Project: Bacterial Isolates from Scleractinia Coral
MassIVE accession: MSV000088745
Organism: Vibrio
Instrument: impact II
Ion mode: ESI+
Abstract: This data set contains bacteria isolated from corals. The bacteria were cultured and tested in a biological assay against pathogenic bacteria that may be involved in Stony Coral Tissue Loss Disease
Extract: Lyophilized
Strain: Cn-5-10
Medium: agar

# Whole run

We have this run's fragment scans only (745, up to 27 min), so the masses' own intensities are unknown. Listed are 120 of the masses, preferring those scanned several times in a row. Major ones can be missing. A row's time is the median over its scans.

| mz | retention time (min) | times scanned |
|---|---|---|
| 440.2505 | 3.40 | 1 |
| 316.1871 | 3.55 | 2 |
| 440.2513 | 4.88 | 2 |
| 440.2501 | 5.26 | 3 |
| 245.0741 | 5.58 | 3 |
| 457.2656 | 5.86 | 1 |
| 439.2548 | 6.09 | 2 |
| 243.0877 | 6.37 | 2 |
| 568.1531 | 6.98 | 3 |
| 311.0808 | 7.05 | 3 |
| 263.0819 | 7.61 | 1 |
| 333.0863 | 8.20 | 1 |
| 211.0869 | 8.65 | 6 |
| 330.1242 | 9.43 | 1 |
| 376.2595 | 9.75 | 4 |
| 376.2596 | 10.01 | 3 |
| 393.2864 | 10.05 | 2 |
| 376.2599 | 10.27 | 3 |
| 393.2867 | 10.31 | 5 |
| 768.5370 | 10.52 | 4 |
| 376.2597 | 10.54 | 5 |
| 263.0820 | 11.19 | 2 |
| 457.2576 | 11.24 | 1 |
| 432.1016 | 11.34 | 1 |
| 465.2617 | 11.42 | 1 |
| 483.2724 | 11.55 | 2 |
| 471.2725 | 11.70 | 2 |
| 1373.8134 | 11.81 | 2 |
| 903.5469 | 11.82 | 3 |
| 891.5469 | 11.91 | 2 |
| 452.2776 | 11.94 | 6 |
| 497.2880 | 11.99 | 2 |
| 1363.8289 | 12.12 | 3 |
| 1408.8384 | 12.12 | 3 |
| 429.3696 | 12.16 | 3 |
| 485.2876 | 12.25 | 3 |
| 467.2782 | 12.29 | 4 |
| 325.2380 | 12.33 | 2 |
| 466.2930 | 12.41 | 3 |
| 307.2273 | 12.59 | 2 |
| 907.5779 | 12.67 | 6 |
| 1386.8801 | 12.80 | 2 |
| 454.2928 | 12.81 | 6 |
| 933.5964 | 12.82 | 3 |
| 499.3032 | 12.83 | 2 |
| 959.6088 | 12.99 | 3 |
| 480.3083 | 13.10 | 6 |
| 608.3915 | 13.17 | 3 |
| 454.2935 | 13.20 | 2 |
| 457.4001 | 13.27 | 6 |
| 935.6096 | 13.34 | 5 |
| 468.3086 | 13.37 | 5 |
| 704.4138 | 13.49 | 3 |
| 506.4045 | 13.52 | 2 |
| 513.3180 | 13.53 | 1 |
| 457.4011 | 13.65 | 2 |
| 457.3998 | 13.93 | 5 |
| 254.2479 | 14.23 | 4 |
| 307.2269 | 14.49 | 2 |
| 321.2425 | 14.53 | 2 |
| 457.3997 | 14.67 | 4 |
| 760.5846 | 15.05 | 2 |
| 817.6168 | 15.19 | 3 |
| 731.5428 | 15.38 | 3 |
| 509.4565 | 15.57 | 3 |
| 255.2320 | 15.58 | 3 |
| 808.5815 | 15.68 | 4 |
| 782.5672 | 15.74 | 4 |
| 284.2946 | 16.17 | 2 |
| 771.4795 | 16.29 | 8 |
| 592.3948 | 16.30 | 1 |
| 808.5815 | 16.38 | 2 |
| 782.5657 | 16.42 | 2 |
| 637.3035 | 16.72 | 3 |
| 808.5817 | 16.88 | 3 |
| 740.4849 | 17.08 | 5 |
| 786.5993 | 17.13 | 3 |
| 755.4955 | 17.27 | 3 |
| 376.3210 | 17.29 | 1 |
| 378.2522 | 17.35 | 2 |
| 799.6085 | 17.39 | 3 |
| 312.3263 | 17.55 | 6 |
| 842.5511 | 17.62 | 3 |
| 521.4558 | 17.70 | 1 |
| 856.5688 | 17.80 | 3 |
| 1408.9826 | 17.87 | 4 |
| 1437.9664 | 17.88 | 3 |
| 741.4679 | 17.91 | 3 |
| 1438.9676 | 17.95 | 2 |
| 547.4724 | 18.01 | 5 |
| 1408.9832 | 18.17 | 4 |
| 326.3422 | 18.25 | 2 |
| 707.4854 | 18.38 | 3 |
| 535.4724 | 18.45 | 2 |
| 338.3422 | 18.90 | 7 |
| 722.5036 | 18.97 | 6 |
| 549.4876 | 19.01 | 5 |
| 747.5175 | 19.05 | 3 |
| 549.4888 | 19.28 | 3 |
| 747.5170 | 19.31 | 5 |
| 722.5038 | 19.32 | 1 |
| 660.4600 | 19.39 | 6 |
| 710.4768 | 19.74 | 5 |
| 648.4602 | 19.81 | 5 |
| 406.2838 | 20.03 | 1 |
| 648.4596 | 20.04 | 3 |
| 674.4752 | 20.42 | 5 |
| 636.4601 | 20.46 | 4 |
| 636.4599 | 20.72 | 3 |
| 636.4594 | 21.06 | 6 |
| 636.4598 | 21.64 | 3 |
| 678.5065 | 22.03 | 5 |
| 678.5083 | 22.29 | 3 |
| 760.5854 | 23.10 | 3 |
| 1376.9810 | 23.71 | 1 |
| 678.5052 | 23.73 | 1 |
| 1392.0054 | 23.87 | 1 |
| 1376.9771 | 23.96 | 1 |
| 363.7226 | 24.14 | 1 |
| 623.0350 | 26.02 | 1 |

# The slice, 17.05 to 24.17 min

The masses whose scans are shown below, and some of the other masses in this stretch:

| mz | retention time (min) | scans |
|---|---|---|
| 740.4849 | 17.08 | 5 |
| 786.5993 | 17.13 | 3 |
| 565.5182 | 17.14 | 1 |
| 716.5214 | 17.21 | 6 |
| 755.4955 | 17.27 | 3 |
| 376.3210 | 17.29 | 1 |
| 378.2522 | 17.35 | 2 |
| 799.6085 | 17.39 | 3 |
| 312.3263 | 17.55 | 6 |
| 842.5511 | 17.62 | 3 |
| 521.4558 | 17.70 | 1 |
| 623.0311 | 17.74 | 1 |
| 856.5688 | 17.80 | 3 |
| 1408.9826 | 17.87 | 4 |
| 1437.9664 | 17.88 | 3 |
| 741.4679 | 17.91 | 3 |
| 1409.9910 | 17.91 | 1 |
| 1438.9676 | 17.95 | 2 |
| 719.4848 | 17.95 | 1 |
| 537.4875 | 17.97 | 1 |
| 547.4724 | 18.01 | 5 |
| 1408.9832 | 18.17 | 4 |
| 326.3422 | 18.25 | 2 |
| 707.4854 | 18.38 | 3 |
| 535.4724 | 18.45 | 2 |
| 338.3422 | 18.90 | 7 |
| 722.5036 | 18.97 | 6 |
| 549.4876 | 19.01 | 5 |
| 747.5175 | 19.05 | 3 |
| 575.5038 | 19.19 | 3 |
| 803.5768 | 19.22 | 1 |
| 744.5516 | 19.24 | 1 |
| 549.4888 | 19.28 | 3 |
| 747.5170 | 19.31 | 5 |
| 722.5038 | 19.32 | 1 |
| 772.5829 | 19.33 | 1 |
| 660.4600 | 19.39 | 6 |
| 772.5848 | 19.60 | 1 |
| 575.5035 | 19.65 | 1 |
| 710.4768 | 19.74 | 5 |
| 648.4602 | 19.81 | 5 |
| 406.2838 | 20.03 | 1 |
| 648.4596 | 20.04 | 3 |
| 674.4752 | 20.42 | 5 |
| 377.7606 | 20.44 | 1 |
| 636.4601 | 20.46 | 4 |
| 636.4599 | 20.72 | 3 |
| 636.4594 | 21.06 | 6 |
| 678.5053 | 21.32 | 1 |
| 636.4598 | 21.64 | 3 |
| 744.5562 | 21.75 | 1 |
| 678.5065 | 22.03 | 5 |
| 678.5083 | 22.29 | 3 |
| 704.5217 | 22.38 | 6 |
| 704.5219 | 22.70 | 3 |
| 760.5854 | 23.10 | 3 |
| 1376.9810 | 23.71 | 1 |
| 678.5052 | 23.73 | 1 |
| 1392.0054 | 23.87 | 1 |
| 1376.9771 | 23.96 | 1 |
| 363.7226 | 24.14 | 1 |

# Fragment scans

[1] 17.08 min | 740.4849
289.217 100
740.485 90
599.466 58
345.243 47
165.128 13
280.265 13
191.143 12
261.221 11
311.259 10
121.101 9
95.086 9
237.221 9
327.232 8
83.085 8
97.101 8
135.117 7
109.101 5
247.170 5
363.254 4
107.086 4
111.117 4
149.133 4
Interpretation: Best ion formula, uncertain: C40H71NO9P+.
Peaks: m/z 740.485 precursor; m/z 599.466 C38H63O5+; m/z 363.254 C22H35O4+; m/z 345.243 C22H33O3+; m/z 327.232 C22H31O2+; m/z 311.259 C19H35O3+; m/z 289.217 C19H29O2+; m/z 280.265 C18H34NO+; m/z 261.221 C18H29O+; m/z 247.170 C16H23O2+; m/z 237.221 C16H29O+; m/z 191.143 C13H19O+; m/z 165.128 C11H17O+; m/z 135.117 C10H15+; m/z 121.101 C9H13+; m/z 109.101 C8H13+; m/z 97.101 C7H13+; m/z 95.086 C7H11+; m/z 83.085 C6H11+

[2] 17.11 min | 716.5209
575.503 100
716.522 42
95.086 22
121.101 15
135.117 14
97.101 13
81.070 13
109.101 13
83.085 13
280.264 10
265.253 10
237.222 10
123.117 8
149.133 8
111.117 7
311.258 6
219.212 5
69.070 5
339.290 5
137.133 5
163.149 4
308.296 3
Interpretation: Lipid: PE 34:2 (C39H74NO8P, [M+H]+).
Peaks: m/z 716.522 precursor; m/z 575.503 C37H67O4+; m/z 339.290 C21H39O3+; m/z 311.258 C19H35O3+; m/z 280.264 C18H34NO+; m/z 265.253 C18H33O+; m/z 237.222 C16H29O+; m/z 149.133 C11H17+; m/z 137.133 C10H17+; m/z 135.117 C10H15+; m/z 123.117 C9H15+; m/z 121.101 C9H13+; m/z 111.117 C8H15+; m/z 109.101 C8H13+; m/z 97.101 C7H13+; m/z 95.086 C7H11+; m/z 83.085 C6H11+; m/z 81.070 C6H9+; m/z 69.070 C5H9+

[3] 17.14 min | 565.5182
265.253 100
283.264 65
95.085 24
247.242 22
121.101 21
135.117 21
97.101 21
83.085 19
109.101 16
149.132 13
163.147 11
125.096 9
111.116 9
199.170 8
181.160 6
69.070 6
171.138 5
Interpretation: Composition C36H69O4+; not identified further.
Peaks: m/z 283.264 C18H35O2+; m/z 265.253 C18H33O+; m/z 247.242 C18H31+; m/z 199.170 C12H23O2+; m/z 181.160 C12H21O+; m/z 171.138 C10H19O2+; m/z 163.147 C12H19+; m/z 149.132 C11H17+; m/z 135.117 C10H15+; m/z 125.096 C8H13O+; m/z 121.101 C9H13+; m/z 111.116 C8H15+; m/z 109.101 C8H13+; m/z 97.101 C7H13+; m/z 95.085 C7H11+; m/z 83.085 C6H11+; m/z 69.070 C5H9+

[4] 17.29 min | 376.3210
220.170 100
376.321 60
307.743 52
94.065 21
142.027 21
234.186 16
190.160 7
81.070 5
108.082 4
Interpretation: Ion C24H42NO2+, likely [M+H]+ of C24H41NO2; structure open.
Peaks: m/z 376.321 precursor; m/z 234.186 C15H24NO+; m/z 220.170 C14H22NO+; m/z 190.160 C13H20N+; m/z 94.065 C6H8N+; m/z 81.070 C6H9+

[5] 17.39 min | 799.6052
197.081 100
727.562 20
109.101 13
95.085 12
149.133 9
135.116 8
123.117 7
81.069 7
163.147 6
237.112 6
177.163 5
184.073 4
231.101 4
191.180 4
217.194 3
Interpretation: Small ions: 149.133 C11H17+, 135.116 C10H15+, 123.117 C9H15+, 109.101 C8H13+, 95.085 C7H11+, 81.069 C6H9+. No formula scored well. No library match.

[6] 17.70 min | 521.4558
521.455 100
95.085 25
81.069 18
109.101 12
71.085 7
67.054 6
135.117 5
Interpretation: Composition C33H61O4+; not identified further. Class: Glycerolipids. This scan alone may not settle the call.
Peaks: m/z 521.455 precursor; m/z 135.117 C10H15+; m/z 109.101 C8H13+; m/z 95.085 C7H11+; m/z 81.069 C6H9+; m/z 71.085 C5H11+; m/z 67.054 C5H7+

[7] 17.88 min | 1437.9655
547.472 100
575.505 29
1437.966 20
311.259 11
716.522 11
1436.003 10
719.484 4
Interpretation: Composition C76H143O20P2+; not identified further. Another ion of the same compound would help confirm this. Much of the strong signal is not assigned to this ion.

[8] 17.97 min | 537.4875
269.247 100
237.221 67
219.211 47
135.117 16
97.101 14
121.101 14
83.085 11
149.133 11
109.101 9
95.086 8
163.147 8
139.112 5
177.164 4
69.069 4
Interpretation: Composition C34H65O4+; not identified further. Class: Fatty Acyls.
Peaks: m/z 269.247 C17H33O2+; m/z 237.221 C16H29O+; m/z 219.211 C16H27+; m/z 177.164 C13H21+; m/z 163.147 C12H19+; m/z 149.133 C11H17+; m/z 139.112 C9H15O+; m/z 135.117 C10H15+; m/z 121.101 C9H13+; m/z 109.101 C8H13+; m/z 97.101 C7H13+; m/z 95.086 C7H11+; m/z 83.085 C6H11+

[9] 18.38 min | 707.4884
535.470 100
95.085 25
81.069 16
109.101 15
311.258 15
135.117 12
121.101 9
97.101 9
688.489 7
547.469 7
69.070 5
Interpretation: Composition C37H72O10P+; not identified further.

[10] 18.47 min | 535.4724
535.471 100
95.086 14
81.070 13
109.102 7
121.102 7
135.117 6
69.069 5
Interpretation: Best ion formula, uncertain: C34H63O4+.
Peaks: m/z 535.471 precursor; m/z 135.117 C10H15+; m/z 121.102 C9H13+; m/z 109.102 C8H13+; m/z 95.086 C7H11+; m/z 81.070 C6H9+; m/z 69.069 C5H9+

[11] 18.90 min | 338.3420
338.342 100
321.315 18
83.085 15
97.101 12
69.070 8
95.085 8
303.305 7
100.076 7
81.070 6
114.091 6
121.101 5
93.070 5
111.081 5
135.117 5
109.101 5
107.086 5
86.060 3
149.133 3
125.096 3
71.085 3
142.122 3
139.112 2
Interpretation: Level 3: C22H43NO | [M+H]+ | FA 22:1 amide or isomer. Double-bond position and branching are not determined. Belongs to fatty acid amide.
Peaks: m/z 338.342 precursor; m/z 321.315 C22H41O+ (loss of NH3); m/z 303.305 C22H39+ (loss of H2O + NH3); m/z 149.133 C11H17+; m/z 142.122 C8H16NO+; m/z 139.112 C9H15O+; m/z 135.117 C10H15+; m/z 125.096 C8H13O+; m/z 121.101 C9H13+; m/z 114.091 C6H12NO+; m/z 111.081 C7H11O+; m/z 109.101 C8H13+; m/z 107.086 C8H11+; m/z 100.076 C5H10NO+; m/z 97.101 C7H13+; m/z 95.085 C7H11+; m/z 93.070 C7H9+; m/z 86.060 C4H8NO+; m/z 83.085 C6H11+; m/z 81.070 C6H9+; m/z 71.085 C5H11+; m/z 69.070 C5H9+

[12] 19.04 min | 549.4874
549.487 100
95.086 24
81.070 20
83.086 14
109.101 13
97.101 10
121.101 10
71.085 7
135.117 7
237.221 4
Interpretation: Best ion formula, uncertain: C35H65O4+.
Peaks: m/z 549.487 precursor; m/z 237.221 C16H29O+; m/z 135.117 C10H15+; m/z 121.101 C9H13+; m/z 109.101 C8H13+; m/z 97.101 C7H13+; m/z 95.086 C7H11+; m/z 83.086 C6H11+; m/z 81.070 C6H9+; m/z 71.085 C5H11+

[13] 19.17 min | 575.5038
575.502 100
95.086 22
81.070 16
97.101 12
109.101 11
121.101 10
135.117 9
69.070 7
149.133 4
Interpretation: Composition C37H67O4+; not identified further.
Peaks: m/z 575.502 precursor; m/z 149.133 C11H17+; m/z 135.117 C10H15+; m/z 121.101 C9H13+; m/z 109.101 C8H13+; m/z 97.101 C7H13+; m/z 95.086 C7H11+; m/z 81.070 C6H9+; m/z 69.070 C5H9+

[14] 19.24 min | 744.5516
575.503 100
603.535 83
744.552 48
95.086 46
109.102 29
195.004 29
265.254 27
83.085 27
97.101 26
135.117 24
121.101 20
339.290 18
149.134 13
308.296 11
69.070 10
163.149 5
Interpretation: [M+H]+ of PE 36:2, C41H78NO8P (rule-based lipid annotation).
Peaks: m/z 744.552 precursor; m/z 603.535 C39H71O4+; m/z 575.503 C37H67O4+; m/z 339.290 C21H39O3+; m/z 308.296 C20H38NO+; m/z 163.149 C12H19+; m/z 135.117 C10H15+; m/z 121.101 C9H13+; m/z 109.102 C8H13+; m/z 97.101 C7H13+; m/z 95.086 C7H11+; m/z 83.085 C6H11+; m/z 69.070 C5H9+

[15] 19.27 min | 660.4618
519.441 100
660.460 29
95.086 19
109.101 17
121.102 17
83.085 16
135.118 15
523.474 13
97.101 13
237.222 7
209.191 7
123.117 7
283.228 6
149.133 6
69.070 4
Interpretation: PE 30:2, C35H66NO8P, [M+H]+; phosphatidylethanolamine by its class-specific fragments. Only the total of carbons and double bonds is known.
Peaks: m/z 660.460 precursor; m/z 523.474 C33H63O4+; m/z 519.441 C33H59O4+; m/z 237.222 C16H29O+; m/z 209.191 C14H25O+; m/z 149.133 C11H17+; m/z 135.118 C10H15+; m/z 123.117 C9H15+; m/z 121.102 C9H13+; m/z 109.101 C8H13+; m/z 97.101 C7H13+; m/z 95.086 C7H11+; m/z 83.085 C6H11+; m/z 69.070 C5H9+

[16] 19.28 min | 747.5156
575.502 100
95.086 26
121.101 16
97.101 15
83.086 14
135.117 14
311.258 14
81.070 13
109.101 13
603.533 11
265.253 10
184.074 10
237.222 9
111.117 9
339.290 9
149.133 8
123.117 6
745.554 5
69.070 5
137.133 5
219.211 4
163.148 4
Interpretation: Best ion formula, uncertain: C40H76O10P+.
Peaks: m/z 603.533 C39H71O4+; m/z 575.502 C37H67O4+; m/z 339.290 C21H39O3+; m/z 311.258 C19H35O3+; m/z 265.253 C18H33O+; m/z 237.222 C16H29O+; m/z 219.211 C16H27+; m/z 163.148 C12H19+; m/z 149.133 C11H17+; m/z 137.133 C10H17+; m/z 135.117 C10H15+; m/z 123.117 C9H15+; m/z 121.101 C9H13+; m/z 111.117 C8H15+; m/z 109.101 C8H13+; m/z 97.101 C7H13+; m/z 95.086 C7H11+; m/z 83.086 C6H11+; m/z 81.070 C6H9+; m/z 69.070 C5H9+

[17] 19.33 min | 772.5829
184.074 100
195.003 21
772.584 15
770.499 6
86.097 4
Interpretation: Ion C43H83NO8P+, likely [M+H]+ of C43H82NO8P; structure open. Class: Glycerophospholipids.
Peaks: m/z 772.584 precursor; m/z 184.074 C5H15NO4P+

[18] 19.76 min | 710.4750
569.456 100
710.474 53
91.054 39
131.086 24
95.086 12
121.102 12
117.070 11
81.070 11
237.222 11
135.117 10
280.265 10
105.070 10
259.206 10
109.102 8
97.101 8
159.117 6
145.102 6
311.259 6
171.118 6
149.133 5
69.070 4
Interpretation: phosphatidylethanolamine; PE 34:5; C39H68NO8P; [M+H]+.
Peaks: m/z 710.474 precursor; m/z 569.456 C37H61O4+; m/z 311.259 C19H35O3+; m/z 280.265 C18H34NO+; m/z 259.206 C18H27O+; m/z 237.222 C16H29O+; m/z 171.118 C13H15+; m/z 159.117 C12H15+; m/z 149.133 C11H17+; m/z 145.102 C11H13+; m/z 135.117 C10H15+; m/z 131.086 C10H11+; m/z 121.102 C9H13+; m/z 117.070 C9H9+; m/z 109.102 C8H13+; m/z 105.070 C8H9+; m/z 97.101 C7H13+; m/z 95.086 C7H11+; m/z 91.054 C7H7+; m/z 81.070 C6H9+

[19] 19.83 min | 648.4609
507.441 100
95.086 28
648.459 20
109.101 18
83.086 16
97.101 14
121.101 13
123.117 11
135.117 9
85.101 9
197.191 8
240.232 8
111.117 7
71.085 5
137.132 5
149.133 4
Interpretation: Lipid: PE 29:1 (C34H66NO8P, [M+H]+).
Peaks: m/z 648.459 precursor; m/z 507.441 C32H59O4+; m/z 240.232 C15H30NO+; m/z 197.191 C13H25O+; m/z 137.132 C10H17+; m/z 135.117 C10H15+; m/z 123.117 C9H15+; m/z 121.101 C9H13+; m/z 111.117 C8H15+; m/z 109.101 C8H13+; m/z 97.101 C7H13+; m/z 95.086 C7H11+; m/z 85.101 C6H13+; m/z 83.086 C6H11+; m/z 71.085 C5H11+

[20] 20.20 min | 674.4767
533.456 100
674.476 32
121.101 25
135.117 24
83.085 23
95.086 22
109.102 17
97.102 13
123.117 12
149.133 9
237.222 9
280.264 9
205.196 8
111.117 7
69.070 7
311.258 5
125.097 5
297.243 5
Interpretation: Fragments are those of a phosphatidylethanolamine. Mass fits PE 31:2, C36H68NO8P, as [M+H]+.
Peaks: m/z 674.476 precursor; m/z 533.456 C34H61O4+; m/z 311.258 C19H35O3+; m/z 297.243 C18H33O3+; m/z 280.264 C18H34NO+; m/z 237.222 C16H29O+; m/z 205.196 C15H25+; m/z 149.133 C11H17+; m/z 135.117 C10H15+; m/z 125.097 C8H13O+; m/z 123.117 C9H15+; m/z 121.101 C9H13+; m/z 111.117 C8H15+; m/z 109.102 C8H13+; m/z 97.102 C7H13+; m/z 95.086 C7H11+; m/z 83.085 C6H11+; m/z 69.070 C5H9+

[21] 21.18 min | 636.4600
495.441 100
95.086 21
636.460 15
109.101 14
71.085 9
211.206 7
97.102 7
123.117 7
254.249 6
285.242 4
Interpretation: PE 28:0, C33H66NO8P, [M+H]+; phosphatidylethanolamine by its class-specific fragments.
Peaks: m/z 636.460 precursor; m/z 495.441 C31H59O4+; m/z 254.249 C16H32NO+; m/z 211.206 C14H27O+; m/z 123.117 C9H15+; m/z 109.101 C8H13+; m/z 97.102 C7H13+; m/z 95.086 C7H11+; m/z 71.085 C5H11+

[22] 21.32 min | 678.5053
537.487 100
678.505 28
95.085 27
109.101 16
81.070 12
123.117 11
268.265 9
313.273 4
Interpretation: Fragments are those of a phosphatidylethanolamine. Mass fits PE 31:0, C36H72NO8P, as [M+H]+. Only the total of carbons and double bonds is known.
Peaks: m/z 678.505 precursor; m/z 537.487 C34H65O4+; m/z 313.273 C19H37O3+; m/z 123.117 C9H15+; m/z 109.101 C8H13+; m/z 95.085 C7H11+; m/z 81.070 C6H9+

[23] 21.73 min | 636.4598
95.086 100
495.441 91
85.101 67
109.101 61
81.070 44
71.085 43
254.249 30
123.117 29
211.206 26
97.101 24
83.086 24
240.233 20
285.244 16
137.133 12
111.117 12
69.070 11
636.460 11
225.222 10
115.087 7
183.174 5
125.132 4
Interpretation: Level 3: PE 28:0 | C33H66NO8P | [M+H]+.
Peaks: m/z 636.460 precursor; m/z 495.441 C31H59O4+; m/z 285.244 C17H33O3+; m/z 254.249 C16H32NO+; m/z 240.233 C15H30NO+; m/z 225.222 C15H29O+; m/z 211.206 C14H27O+; m/z 183.174 C12H23O+; m/z 137.133 C10H17+; m/z 123.117 C9H15+; m/z 111.117 C8H15+; m/z 109.101 C8H13+; m/z 97.101 C7H13+; m/z 95.086 C7H11+; m/z 85.101 C6H13+; m/z 83.086 C6H11+; m/z 81.070 C6H9+; m/z 71.085 C5H11+; m/z 69.070 C5H9+

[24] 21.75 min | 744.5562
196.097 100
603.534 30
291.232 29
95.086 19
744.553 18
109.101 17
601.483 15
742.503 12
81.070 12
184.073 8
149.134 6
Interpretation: Small ions: 109.101 C8H13+, 95.086 C7H11+, 81.070 C6H9+. Ranked ion formulas (unconfirmed): C48H74NO5+ 0.41. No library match.

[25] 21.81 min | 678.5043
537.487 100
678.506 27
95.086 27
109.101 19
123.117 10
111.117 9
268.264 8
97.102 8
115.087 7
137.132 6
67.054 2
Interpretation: Lipid: PE 31:0 (C36H72NO8P, [M+H]+). Sum composition; the individual chains are not resolved.
Peaks: m/z 678.506 precursor; m/z 537.487 C34H65O4+; m/z 268.264 C17H34NO+; m/z 137.132 C10H17+; m/z 123.117 C9H15+; m/z 111.117 C8H15+; m/z 109.101 C8H13+; m/z 97.102 C7H13+; m/z 95.086 C7H11+

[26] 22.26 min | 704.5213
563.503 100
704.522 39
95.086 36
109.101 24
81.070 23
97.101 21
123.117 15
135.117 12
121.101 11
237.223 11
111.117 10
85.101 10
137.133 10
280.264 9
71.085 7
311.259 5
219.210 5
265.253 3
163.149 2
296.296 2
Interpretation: Level 3: PE 33:1 | C38H74NO8P | [M+H]+.
Peaks: m/z 704.522 precursor; m/z 563.503 C36H67O4+; m/z 311.259 C19H35O3+; m/z 280.264 C18H34NO+; m/z 219.210 C16H27+; m/z 137.133 C10H17+; m/z 135.117 C10H15+; m/z 123.117 C9H15+; m/z 121.101 C9H13+; m/z 111.117 C8H15+; m/z 109.101 C8H13+; m/z 97.101 C7H13+; m/z 95.086 C7H11+; m/z 85.101 C6H13+; m/z 81.070 C6H9+; m/z 71.085 C5H11+

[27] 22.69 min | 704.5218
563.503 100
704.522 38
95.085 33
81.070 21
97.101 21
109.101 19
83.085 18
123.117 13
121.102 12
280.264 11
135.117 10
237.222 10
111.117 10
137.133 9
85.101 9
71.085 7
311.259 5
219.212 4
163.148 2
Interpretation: phosphatidylethanolamine; PE 33:1; C38H74NO8P; [M+H]+.
Peaks: m/z 704.522 precursor; m/z 563.503 C36H67O4+; m/z 311.259 C19H35O3+; m/z 280.264 C18H34NO+; m/z 237.222 C16H29O+; m/z 219.212 C16H27+; m/z 137.133 C10H17+; m/z 135.117 C10H15+; m/z 123.117 C9H15+; m/z 121.102 C9H13+; m/z 111.117 C8H15+; m/z 109.101 C8H13+; m/z 97.101 C7H13+; m/z 95.085 C7H11+; m/z 85.101 C6H13+; m/z 83.085 C6H11+; m/z 81.070 C6H9+; m/z 71.085 C5H11+

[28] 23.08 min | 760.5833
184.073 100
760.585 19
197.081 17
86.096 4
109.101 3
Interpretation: Ion C42H83NO8P+, likely [M+H]+ of C42H82NO8P; structure open. Class: Glycerophospholipids.
Peaks: m/z 760.585 precursor; m/z 197.081 C10H13O4+; m/z 184.073 C5H15NO4P+

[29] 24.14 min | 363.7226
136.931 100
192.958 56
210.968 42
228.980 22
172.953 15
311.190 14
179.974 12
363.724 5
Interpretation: Reads as inorganic or metal-containing ion.

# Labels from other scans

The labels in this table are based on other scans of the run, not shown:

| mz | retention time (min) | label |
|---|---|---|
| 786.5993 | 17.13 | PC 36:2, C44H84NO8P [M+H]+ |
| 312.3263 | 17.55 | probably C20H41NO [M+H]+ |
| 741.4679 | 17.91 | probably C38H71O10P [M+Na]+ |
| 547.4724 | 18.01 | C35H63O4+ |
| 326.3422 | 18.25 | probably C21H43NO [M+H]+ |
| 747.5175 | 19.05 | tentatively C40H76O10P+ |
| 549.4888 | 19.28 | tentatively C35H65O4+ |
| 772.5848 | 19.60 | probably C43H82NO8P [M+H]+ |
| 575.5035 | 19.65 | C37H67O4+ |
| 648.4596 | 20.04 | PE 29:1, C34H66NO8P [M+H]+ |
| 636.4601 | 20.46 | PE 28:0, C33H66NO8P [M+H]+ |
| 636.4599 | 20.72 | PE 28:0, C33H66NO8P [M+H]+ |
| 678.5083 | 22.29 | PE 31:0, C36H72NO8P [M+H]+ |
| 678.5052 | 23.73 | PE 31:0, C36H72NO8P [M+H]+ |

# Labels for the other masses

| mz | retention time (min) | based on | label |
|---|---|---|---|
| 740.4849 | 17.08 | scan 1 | tentatively C40H71NO9P+ |
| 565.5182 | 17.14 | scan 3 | C36H69O4+ |
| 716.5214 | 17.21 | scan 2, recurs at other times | PE 34:2, C39H74NO8P [M+H]+ (perhaps background, or a peak's tail) |
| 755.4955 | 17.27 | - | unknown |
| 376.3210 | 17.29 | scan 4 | probably C24H41NO2 [M+H]+ |
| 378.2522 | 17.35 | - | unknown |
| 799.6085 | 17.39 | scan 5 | unknown |
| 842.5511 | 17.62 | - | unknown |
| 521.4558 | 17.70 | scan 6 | probably C33H61O4+ |
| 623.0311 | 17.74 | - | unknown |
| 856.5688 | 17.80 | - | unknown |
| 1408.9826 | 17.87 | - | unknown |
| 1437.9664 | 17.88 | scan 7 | probably C76H143O20P2+ (the spectrum may be mixed) |
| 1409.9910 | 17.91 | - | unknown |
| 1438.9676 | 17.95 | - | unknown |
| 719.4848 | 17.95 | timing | probably [M+H]+ of the molecule that gives 741.4679 (C38H71O10P) |
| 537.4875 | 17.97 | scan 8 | C34H65O4+ |
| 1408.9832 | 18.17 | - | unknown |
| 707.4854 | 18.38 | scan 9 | probably C37H72O10P+ |
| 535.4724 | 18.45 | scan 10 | tentatively C34H63O4+ |
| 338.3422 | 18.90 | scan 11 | tentatively FA 22:1 amide or an isomer, C22H43NO [M+H]+, usually a lab contaminant |
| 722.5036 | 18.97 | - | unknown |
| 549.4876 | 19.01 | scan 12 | tentatively C35H65O4+ |
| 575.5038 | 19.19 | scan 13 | C37H67O4+ |
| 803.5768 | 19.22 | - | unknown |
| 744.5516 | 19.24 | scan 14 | PE 36:2, C41H78NO8P [M+H]+ |
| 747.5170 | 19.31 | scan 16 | tentatively C40H76O10P+ |
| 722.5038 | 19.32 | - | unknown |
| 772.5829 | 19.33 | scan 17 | probably C43H82NO8P [M+H]+ |
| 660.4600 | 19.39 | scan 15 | PE 30:2, C35H66NO8P [M+H]+ |
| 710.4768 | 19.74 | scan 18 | PE 34:5, C39H68NO8P [M+H]+ |
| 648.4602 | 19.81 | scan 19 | PE 29:1, C34H66NO8P [M+H]+ |
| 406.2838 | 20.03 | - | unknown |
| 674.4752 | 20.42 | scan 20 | PE 31:2, C36H68NO8P [M+H]+ |
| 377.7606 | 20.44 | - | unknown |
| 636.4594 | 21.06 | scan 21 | PE 28:0, C33H66NO8P [M+H]+ |
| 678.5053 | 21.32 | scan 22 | PE 31:0, C36H72NO8P [M+H]+ |
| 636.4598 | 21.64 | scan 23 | PE 28:0, C33H66NO8P [M+H]+ |
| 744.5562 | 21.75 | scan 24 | unknown |
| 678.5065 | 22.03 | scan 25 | PE 31:0, C36H72NO8P [M+H]+ |
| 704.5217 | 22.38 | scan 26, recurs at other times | PE 33:1, C38H74NO8P [M+H]+ (perhaps background, or a peak's tail) |
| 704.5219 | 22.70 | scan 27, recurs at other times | PE 33:1, C38H74NO8P [M+H]+ (perhaps background, or a peak's tail) |
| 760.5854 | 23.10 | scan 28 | probably C42H82NO8P [M+H]+ |
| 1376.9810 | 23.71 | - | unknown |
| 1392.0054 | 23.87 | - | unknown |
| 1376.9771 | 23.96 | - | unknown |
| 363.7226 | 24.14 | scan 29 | probably an inorganic or metal-containing ion |

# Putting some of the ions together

- At 17.91 min, 2 masses probably come from one molecule, C38H71O10P: 741.4679 [M+Na]+ and 719.4848 [M+H]+.